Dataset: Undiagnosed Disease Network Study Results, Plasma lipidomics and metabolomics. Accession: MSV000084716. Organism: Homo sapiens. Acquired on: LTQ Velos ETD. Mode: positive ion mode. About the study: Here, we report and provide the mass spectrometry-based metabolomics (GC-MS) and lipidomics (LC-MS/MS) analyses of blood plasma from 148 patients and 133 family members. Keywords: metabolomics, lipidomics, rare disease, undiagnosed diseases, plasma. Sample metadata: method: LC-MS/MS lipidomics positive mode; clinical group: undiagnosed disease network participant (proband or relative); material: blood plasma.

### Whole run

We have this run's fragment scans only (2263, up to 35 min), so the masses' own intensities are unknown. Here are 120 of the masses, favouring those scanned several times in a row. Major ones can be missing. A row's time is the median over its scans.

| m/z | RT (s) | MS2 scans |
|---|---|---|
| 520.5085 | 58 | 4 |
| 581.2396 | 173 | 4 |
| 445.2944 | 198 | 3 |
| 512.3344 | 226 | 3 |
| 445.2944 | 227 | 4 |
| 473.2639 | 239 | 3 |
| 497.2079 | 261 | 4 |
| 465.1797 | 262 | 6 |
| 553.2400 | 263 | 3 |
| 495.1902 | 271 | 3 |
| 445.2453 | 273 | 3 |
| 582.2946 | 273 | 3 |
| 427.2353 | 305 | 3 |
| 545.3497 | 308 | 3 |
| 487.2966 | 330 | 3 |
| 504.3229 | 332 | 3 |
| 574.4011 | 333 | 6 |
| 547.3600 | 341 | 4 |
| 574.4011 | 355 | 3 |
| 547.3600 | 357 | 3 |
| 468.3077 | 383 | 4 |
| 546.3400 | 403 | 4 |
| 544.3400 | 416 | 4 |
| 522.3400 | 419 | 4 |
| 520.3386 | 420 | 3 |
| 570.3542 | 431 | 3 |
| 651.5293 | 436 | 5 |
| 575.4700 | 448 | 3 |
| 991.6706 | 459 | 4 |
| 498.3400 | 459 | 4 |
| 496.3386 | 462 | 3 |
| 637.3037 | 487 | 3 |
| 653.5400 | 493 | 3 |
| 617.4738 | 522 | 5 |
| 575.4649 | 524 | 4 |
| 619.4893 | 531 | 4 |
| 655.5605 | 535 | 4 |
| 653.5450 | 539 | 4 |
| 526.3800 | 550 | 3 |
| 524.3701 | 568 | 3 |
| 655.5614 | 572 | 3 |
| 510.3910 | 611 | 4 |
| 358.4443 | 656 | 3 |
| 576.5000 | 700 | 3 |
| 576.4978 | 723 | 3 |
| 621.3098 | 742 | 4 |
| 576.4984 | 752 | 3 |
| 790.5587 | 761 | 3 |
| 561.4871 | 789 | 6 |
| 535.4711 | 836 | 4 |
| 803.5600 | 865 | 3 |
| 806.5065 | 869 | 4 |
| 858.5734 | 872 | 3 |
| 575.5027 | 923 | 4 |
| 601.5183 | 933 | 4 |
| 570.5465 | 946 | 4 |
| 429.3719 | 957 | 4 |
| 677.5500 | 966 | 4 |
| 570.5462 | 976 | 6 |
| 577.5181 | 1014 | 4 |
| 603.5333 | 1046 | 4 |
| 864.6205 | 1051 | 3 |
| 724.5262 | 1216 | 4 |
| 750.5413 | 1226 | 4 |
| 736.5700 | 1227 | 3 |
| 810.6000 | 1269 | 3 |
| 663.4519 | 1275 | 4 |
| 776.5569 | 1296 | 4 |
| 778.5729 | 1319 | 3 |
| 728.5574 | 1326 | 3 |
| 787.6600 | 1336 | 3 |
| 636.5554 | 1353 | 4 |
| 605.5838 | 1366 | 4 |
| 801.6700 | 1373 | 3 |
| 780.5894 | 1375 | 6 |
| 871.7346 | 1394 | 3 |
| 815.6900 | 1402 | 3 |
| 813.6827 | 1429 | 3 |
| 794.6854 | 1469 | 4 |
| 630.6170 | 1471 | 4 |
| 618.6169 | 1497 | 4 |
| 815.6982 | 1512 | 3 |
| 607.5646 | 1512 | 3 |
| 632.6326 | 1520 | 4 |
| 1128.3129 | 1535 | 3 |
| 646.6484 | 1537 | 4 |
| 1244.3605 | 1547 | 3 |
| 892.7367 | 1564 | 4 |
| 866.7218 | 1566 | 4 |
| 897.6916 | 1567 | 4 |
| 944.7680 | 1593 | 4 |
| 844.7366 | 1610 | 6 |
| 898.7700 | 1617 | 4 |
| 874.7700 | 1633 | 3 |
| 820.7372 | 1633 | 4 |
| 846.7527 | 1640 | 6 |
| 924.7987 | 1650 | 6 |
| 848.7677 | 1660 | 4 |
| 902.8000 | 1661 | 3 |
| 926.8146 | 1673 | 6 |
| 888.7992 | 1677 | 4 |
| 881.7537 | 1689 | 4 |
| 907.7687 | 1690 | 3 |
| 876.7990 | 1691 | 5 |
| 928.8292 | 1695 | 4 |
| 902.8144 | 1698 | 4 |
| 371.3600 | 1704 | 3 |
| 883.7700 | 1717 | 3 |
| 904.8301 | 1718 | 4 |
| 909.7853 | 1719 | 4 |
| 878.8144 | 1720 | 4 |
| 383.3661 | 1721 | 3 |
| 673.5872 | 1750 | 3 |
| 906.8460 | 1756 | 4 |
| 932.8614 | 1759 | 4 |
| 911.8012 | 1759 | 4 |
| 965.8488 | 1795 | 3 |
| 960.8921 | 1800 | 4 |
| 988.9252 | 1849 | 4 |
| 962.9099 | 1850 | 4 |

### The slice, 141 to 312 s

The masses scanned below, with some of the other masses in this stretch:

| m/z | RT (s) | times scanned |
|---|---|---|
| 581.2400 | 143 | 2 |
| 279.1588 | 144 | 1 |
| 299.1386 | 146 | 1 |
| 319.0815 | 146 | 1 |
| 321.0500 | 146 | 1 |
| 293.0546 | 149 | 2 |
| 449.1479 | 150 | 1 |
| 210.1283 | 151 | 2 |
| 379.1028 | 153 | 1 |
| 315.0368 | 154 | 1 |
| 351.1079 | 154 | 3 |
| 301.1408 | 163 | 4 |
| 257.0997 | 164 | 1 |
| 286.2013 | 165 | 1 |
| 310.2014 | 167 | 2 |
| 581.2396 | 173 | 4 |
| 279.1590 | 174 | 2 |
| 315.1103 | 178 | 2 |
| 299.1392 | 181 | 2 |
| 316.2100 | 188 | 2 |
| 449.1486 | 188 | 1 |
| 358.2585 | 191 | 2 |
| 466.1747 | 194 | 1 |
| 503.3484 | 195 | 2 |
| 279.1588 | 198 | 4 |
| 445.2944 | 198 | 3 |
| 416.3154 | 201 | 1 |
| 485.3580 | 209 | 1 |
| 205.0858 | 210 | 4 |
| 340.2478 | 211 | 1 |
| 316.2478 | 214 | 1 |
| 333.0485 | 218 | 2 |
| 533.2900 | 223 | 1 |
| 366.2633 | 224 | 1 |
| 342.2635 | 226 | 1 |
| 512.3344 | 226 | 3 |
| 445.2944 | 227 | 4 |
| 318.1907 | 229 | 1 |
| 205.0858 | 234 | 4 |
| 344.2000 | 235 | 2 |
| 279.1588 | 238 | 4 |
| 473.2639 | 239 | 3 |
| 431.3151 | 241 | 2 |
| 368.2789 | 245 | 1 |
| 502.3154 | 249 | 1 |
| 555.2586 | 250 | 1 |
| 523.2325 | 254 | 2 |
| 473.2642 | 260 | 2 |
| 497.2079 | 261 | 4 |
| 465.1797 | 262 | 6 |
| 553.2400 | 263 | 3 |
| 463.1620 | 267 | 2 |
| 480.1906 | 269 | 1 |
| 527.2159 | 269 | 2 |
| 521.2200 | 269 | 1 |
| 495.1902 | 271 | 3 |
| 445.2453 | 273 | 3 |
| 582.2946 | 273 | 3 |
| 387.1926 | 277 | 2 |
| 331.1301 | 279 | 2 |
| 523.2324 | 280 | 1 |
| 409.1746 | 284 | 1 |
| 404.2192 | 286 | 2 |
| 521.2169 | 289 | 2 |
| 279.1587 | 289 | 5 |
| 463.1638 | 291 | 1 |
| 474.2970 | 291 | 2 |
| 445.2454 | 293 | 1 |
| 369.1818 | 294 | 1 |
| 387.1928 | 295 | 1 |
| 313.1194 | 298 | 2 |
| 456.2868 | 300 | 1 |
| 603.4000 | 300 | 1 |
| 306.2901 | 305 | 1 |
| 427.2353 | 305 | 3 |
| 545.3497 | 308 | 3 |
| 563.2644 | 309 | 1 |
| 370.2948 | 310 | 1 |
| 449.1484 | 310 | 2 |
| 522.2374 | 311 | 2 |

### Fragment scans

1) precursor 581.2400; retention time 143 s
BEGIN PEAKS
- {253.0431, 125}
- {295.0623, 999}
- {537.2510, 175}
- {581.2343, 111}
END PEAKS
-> Tentative composition C33H33N4O6+. Estimated probability 0.73. Class: Tetrapyrroles and derivatives. A better scan would help confirm this.
Peaks: m/z 581.2343 C33H33N4O6+ (precursor); m/z 537.2510 C32H33N4O4+

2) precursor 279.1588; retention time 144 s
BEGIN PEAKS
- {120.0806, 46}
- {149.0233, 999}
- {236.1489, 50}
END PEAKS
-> Likely formula C16H22O4 ([M+H]+, ion C16H23O4+). Estimated probability 0.72. Class: Benzene and substituted derivatives. A better scan would help confirm this.
Peaks: m/z 149.0233 C8H5O3+
Structure candidates for C16H22O4 [M+H]+, most likely first: Dibutyl phthalate, CCCCOC(=O)c1ccccc1C(=O)OCCCC 0.25; Diisobutyl phthalate, CC(C)COC(=O)c1ccccc1C(=O)OCC(C)C 0.07; Octyl hydrogen phthalate, CCCCCCCCOC(=O)c1ccccc1C(=O)O 0.06; something else 0.62

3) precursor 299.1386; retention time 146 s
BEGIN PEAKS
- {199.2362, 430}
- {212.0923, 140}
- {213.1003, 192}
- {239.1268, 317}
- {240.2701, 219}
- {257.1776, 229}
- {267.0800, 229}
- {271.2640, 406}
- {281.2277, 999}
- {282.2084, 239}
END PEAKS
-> Tentative composition C17H19N2O3+. A better scan would help confirm this. Much of the strong signal is not assigned to this ion.

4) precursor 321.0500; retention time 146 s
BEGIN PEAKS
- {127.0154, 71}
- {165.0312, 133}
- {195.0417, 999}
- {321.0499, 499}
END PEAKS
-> Formula candidates: C8H19O9P2+, score 0.18.

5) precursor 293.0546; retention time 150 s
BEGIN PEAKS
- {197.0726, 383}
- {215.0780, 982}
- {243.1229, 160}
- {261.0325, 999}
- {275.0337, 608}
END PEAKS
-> Likely inorganic or metal-containing ion. A better scan would help confirm this. Estimated probability 0.78.

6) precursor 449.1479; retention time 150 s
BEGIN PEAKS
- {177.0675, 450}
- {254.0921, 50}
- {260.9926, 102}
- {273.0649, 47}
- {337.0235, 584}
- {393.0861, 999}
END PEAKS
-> Precursor loses C4H8 to 393.0861.

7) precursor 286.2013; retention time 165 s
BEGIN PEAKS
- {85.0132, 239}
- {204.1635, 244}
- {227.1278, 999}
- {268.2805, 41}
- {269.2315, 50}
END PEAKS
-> Formula candidates: C15H28NO4+, score 0.18. Precursor loses C3H9N to 227.1278.

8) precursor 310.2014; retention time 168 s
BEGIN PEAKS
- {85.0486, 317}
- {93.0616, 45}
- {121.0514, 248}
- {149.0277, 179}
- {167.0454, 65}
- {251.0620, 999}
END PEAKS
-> Tentative composition C17H28NO4+. A better scan would help confirm this. Much of the strong signal is not assigned to this ion.

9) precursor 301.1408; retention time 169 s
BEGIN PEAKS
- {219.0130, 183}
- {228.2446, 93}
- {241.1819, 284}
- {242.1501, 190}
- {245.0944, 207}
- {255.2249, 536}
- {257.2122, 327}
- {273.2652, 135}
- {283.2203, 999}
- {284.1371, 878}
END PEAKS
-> Tentative composition C16H22NaO4+. A better scan would help confirm this. Much of the strong signal is not assigned to this ion.

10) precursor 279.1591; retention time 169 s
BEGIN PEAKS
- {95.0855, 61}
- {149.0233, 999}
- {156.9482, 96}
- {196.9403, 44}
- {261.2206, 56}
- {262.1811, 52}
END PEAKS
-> Likely formula C16H22O4 ([M+H]+, ion C16H23O4+). A better scan would help confirm this. Estimated probability 0.86.
Peaks: m/z 149.0233 C8H5O3+; m/z 95.0855 C7H11+

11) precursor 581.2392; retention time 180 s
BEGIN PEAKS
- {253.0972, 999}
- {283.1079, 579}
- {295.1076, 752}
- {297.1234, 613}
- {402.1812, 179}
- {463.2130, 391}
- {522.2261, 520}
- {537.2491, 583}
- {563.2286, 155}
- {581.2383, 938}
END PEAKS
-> Likely formula C33H32N4O6 ([M+H]+, ion C33H33N4O6+). Estimated probability 0.74. Class: Tetrapyrroles and derivatives.
Peaks: m/z 581.2383 C33H33N4O6+ (precursor); m/z 563.2286 C33H31N4O5+; m/z 537.2491 C32H33N4O4+; m/z 463.2130 C29H27N4O2+; m/z 402.1812 C24H24N3O3+; m/z 297.1234 C17H17N2O3+; m/z 295.1076 C17H15N2O3+; m/z 283.1079 C16H15N2O3+; m/z 253.0972 C15H13N2O2+
Structure candidates for C33H32N4O6 [M+H]+, most likely first: C#CC1=C(C)C(=O)NC1=Cc1[nH]c(C=C2N=C(C=C3NC(=O)C(C=C)=C3C)C(C)=C2CCC(=O)O)c(CCC(=O)O)c1C (in silico) 0.07; C=CC1=C(C)C(=Cc2[nH]c(C=C3NC(=O)C(C=CC(=O)O)=C3C)c(C)c2C=C)N=C1C=C1NC(=O)C(CCC(=O)O)=C1C (in silico) 0.03; something else 0.90

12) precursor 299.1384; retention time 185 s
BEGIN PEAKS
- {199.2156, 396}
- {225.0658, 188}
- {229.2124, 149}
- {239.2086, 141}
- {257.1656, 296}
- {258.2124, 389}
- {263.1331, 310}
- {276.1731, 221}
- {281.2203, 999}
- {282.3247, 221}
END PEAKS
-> Tentative composition C17H19N2O3+. A better scan would help confirm this. Much of the strong signal is not assigned to this ion.

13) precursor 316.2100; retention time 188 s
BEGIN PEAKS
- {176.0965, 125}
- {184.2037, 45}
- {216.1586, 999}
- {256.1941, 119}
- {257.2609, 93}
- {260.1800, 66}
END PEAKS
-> Tentative composition C16H30NO5+. A better scan would help confirm this. Estimated probability 0.66.
Peaks: m/z 216.1586 C11H22NO3+

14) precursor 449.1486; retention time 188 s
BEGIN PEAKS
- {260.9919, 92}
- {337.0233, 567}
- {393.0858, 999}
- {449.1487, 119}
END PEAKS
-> Formula candidates: C19H31O8P2+, score 0.14. Precursor loses C4H8 to 393.0858.

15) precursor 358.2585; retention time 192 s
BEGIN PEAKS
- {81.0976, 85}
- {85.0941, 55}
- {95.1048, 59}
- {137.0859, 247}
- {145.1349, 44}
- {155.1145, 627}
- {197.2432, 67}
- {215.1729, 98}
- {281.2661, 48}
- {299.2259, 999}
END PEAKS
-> Composition C19H36NO5+; not identified further. A better scan would help confirm this. Much of the strong signal is not assigned to this ion.

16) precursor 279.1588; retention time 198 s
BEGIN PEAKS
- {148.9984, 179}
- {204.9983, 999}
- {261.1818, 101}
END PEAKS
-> Composition C16H23O4+; not identified further. A better scan would help confirm this. Much of the strong signal is not assigned to this ion.

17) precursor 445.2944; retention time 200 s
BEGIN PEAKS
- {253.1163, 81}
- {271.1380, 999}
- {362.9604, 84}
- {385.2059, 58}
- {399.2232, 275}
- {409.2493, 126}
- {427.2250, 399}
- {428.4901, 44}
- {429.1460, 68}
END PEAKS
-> Composition C27H41O5+; not identified further. A better scan would help confirm this. Much of the strong signal is not assigned to this ion.

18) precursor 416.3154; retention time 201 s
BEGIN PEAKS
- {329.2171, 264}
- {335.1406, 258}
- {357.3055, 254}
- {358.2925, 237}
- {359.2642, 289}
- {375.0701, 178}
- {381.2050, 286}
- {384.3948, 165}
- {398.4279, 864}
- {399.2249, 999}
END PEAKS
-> Tentative composition C26H42NO3+. A better scan would help confirm this. Much of the strong signal is not assigned to this ion.

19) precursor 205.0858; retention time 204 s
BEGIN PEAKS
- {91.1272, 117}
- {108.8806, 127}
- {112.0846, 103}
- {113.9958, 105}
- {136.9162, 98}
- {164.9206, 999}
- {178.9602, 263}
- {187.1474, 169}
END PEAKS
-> Tentative composition C12H13O3+. A better scan would help confirm this.

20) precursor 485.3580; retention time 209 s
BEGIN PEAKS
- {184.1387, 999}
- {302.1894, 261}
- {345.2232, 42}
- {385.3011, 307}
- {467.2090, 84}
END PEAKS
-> Composition C26H49N2O6+; not identified further. A better scan would help confirm this. Much of the strong signal is not assigned to this ion.

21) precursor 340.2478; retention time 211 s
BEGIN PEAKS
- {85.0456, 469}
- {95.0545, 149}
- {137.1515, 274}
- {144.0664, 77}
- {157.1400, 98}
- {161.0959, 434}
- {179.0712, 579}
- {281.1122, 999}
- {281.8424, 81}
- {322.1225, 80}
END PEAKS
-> Tentative composition C19H34NO4+. A better scan would help confirm this. Much of the strong signal is not assigned to this ion.

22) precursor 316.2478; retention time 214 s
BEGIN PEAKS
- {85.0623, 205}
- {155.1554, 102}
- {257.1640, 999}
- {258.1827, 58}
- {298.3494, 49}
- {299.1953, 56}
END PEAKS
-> Composition C17H34NO4+; not identified further. A better scan would help confirm this.

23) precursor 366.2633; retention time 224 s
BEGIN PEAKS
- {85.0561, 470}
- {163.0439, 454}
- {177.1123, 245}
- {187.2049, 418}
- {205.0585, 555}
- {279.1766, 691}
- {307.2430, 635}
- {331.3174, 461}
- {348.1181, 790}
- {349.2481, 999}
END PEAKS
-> Tentative composition C21H36NO4+. Much of the strong signal is not assigned to this ion.

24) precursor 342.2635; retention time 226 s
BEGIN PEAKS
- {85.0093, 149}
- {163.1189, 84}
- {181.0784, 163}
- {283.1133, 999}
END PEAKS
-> Tentative composition C19H36NO4+. A better scan would help confirm this. Much of the strong signal is not assigned to this ion.

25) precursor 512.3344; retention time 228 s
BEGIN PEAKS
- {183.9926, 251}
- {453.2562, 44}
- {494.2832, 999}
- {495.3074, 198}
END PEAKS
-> Composition C24H51NO8P+; not identified further. A better scan would help confirm this. Much of the strong signal is not assigned to this ion.

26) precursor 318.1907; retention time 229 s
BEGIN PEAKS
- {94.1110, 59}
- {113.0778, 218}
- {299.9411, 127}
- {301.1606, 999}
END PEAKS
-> Tentative composition C15H28NO6+. A better scan would help confirm this.

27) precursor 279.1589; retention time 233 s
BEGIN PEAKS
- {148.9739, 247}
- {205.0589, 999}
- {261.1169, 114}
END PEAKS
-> Composition C16H23O4+; not identified further. A better scan would help confirm this. Much of the strong signal is not assigned to this ion.

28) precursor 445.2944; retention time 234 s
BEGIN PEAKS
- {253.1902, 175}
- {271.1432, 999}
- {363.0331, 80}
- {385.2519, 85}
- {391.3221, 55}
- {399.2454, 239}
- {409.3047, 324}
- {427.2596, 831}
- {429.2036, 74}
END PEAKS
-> Composition C27H41O5+; not identified further. A better scan would help confirm this. Much of the strong signal is not assigned to this ion.

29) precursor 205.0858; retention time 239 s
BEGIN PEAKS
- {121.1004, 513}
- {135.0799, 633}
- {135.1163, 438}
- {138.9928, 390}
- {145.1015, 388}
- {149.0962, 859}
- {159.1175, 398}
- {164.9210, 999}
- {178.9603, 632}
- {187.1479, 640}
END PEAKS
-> Tentative composition C12H13O3+. A better scan would help confirm this.

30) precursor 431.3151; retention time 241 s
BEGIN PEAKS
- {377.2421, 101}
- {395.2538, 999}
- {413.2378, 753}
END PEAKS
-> Composition C27H43O4+; not identified further. A better scan would help confirm this. Much of the strong signal is not assigned to this ion.

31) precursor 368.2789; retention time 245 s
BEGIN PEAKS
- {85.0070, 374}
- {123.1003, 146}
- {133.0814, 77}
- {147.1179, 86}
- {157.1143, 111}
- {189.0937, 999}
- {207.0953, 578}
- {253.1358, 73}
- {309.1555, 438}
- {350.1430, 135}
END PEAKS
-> Tentative composition C21H38NO4+. A better scan would help confirm this. Much of the strong signal is not assigned to this ion.

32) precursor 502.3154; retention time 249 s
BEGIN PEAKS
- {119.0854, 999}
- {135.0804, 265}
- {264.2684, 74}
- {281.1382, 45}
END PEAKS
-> Precursor ion composition C29H44NO6+; no structure assigned.
Peaks: m/z 281.1382 C15H21O5+; m/z 264.2684 C18H34N+; m/z 135.0804 C9H11O+; m/z 119.0854 C9H11+

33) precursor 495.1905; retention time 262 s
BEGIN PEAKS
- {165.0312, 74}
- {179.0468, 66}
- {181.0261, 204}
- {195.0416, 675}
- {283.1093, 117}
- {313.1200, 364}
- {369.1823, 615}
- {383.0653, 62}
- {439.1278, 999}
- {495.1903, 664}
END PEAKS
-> Formula candidates: C21H37O9P2+, score 0.55. The first would be C21H36O9P2 as [M+H]+. Assuming C21H37O9P2+: fragment formulas: 439.1278 C17H29O9P2+, 383.0653 C13H21O9P2+, 369.1823 C19H30O5P+, 313.1200 C15H22O5P+, 283.1093 C14H20O4P+, 195.0416 C6H12O5P+, 181.0261 C5H10O5P+, 179.0468 C6H12O4P+, 165.0312 C5H10O4P+. Precursor loses C4H8 to 439.1278.

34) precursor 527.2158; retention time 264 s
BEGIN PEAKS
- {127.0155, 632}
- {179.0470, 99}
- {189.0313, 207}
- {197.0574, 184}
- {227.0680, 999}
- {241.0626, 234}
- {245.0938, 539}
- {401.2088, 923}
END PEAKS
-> Likely formula C22H40O10P2 ([M+H]+, ion C22H41O10P2+). Estimated probability 0.81.
Peaks: m/z 401.2088 C20H34O6P+; m/z 245.0938 C11H18O4P+; m/z 241.0626 C11H14O4P+; m/z 227.0680 C7H16O6P+; m/z 197.0574 C6H14O5P+; m/z 189.0313 C7H10O4P+; m/z 179.0470 C6H12O4P+; m/z 127.0155 C2H8O4P+
Structure candidates for C22H40O10P2 [M+H]+, most likely first: COP(=O)(OC)OCC(CO)(CO)COP(=O)(OC)Oc1ccc(C(C)(C)C)cc1C(C)(C)C (in silico) 0.14; something else 0.86

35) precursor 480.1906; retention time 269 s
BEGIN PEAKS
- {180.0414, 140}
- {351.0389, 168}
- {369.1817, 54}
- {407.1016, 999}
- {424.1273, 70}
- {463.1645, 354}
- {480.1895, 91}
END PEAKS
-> Precursor loses NH3 to 463.1645.

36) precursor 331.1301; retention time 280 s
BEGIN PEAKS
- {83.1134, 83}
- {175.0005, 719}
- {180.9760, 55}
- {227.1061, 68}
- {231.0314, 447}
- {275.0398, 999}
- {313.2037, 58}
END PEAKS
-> Tentative composition C18H15N6O+. Possibly formed in the source. Much of the strong signal is not assigned to this ion.

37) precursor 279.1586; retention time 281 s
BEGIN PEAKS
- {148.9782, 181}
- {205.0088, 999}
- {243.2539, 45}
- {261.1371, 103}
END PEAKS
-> Composition C16H23O4+; not identified further. A better scan would help confirm this. Much of the strong signal is not assigned to this ion.

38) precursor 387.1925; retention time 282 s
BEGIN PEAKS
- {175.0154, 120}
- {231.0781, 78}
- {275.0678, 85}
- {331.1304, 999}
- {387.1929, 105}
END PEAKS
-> Formula candidates: C19H32O6P+, score 0.57. Assuming C19H32O6P+: assigned product ions: 331.1304 C15H24O6P+, 275.0678 C11H16O6P+, 231.0781 C10H16O4P+, 175.0154 C6H8O4P+. Precursor loses C4H8 to 331.1304.

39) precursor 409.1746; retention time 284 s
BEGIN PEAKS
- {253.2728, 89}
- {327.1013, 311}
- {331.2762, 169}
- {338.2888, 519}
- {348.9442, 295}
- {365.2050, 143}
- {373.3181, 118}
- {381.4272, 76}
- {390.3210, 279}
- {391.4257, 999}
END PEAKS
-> Tentative composition C23H25N2O5+. A better scan would help confirm this.

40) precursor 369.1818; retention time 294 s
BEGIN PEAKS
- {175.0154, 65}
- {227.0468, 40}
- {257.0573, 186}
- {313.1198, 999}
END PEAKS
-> Formula candidates: C19H30O5P+, score 0.58. The first would be C19H29O5P as [M+H]+. Assuming C19H30O5P+: assigned ions: 313.1198 C15H22O5P+, 257.0573 C11H14O5P+, 227.0468 C10H12O4P+, 175.0154 C6H8O4P+. Precursor loses C4H8 to 313.1198.

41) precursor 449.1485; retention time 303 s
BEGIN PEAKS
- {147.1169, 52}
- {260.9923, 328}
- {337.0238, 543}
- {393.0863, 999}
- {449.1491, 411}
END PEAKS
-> Formula candidates: C19H31O8P2+, score 0.14. Precursor loses C4H8 to 393.0863. Low-mass fragments fit 147.1169 C11H15+.

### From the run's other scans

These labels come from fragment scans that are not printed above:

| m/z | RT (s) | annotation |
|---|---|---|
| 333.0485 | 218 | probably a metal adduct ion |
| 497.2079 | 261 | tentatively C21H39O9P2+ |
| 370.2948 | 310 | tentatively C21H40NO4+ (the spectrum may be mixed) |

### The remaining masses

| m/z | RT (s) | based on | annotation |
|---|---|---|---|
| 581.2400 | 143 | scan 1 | tentatively C33H33N4O6+ |
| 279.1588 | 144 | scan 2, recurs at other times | probably C16H22O4 [M+H]+ (perhaps background, or a peak's tail) |
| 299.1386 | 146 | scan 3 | tentatively C17H19N2O3+ (the spectrum may be mixed) |
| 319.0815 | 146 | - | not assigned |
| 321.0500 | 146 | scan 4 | not assigned |
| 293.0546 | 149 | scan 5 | probably an inorganic or metal-containing ion |
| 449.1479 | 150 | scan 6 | not assigned |
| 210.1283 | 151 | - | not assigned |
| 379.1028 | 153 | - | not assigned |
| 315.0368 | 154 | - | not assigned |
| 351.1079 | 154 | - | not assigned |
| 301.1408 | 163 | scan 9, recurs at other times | tentatively C16H22NaO4+ (the spectrum may be mixed) (perhaps background, or a peak's tail) |
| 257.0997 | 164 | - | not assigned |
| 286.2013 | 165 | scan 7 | not assigned |
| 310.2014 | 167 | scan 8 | tentatively C17H28NO4+ (the spectrum may be mixed) |
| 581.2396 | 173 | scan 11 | probably C33H32N4O6 [M+H]+ |
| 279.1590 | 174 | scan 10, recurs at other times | probably C16H22O4 [M+H]+ (perhaps background, or a peak's tail) |
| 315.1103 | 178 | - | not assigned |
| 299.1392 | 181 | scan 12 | tentatively C17H19N2O3+ (the spectrum may be mixed) |
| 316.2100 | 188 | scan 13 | tentatively C16H30NO5+ |
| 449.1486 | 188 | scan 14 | not assigned |
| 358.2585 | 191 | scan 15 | probably C19H36NO5+ (the spectrum may be mixed) |
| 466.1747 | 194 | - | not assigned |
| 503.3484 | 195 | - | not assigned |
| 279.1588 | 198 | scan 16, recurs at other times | probably C16H23O4+ (the spectrum may be mixed) (perhaps background, or a peak's tail) |
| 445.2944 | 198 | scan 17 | probably C27H41O5+ (the spectrum may be mixed) |
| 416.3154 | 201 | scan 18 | tentatively C26H42NO3+ (the spectrum may be mixed) |
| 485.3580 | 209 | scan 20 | probably C26H49N2O6+ (the spectrum may be mixed) |
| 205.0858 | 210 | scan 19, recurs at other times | tentatively C12H13O3+ (perhaps background, or a peak's tail) |
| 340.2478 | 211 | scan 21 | tentatively C19H34NO4+ (the spectrum may be mixed) |
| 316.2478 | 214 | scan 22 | probably C17H34NO4+ |
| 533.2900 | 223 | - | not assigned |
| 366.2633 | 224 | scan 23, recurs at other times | tentatively C21H36NO4+ (the spectrum may be mixed) (perhaps background, or a peak's tail) |
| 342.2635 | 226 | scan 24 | tentatively C19H36NO4+ (the spectrum may be mixed) |
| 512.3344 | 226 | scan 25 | probably C24H51NO8P+ (the spectrum may be mixed) |
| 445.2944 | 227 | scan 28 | probably C27H41O5+ (the spectrum may be mixed) |
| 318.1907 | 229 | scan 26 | tentatively C15H28NO6+ |
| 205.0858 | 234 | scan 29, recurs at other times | tentatively C12H13O3+ (perhaps background, or a peak's tail) |
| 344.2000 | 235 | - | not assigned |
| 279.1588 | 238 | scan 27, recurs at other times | probably C16H23O4+ (the spectrum may be mixed) (perhaps background, or a peak's tail) |
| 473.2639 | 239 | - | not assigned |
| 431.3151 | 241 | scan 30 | probably C27H43O4+ (the spectrum may be mixed) |
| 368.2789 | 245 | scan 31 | tentatively C21H38NO4+ (the spectrum may be mixed) |
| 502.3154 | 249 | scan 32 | C29H44NO6+ |
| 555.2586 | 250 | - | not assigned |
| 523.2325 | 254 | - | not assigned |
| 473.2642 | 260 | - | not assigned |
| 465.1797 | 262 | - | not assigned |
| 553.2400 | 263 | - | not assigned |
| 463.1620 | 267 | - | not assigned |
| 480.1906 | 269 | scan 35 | not assigned |
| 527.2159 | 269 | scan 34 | probably C22H40O10P2 [M+H]+ |
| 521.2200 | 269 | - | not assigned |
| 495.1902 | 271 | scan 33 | not assigned |
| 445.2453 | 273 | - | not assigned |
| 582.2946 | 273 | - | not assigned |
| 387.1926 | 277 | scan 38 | not assigned |
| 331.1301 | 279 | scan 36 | tentatively C18H15N6O+ (the spectrum may be mixed) |
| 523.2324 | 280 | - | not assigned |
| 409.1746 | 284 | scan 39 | tentatively C23H25N2O5+ |
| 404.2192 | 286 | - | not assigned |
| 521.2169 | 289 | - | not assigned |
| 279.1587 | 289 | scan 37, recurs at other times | probably C16H23O4+ (the spectrum may be mixed) (perhaps background, or a peak's tail) |
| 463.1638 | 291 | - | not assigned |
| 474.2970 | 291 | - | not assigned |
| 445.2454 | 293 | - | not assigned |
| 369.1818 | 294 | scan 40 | not assigned |
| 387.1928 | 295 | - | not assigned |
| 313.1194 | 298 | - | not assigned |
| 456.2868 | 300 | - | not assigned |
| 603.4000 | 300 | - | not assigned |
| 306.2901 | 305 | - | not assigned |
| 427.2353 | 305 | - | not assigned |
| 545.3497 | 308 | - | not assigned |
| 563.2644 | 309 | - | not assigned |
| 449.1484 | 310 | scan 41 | not assigned |
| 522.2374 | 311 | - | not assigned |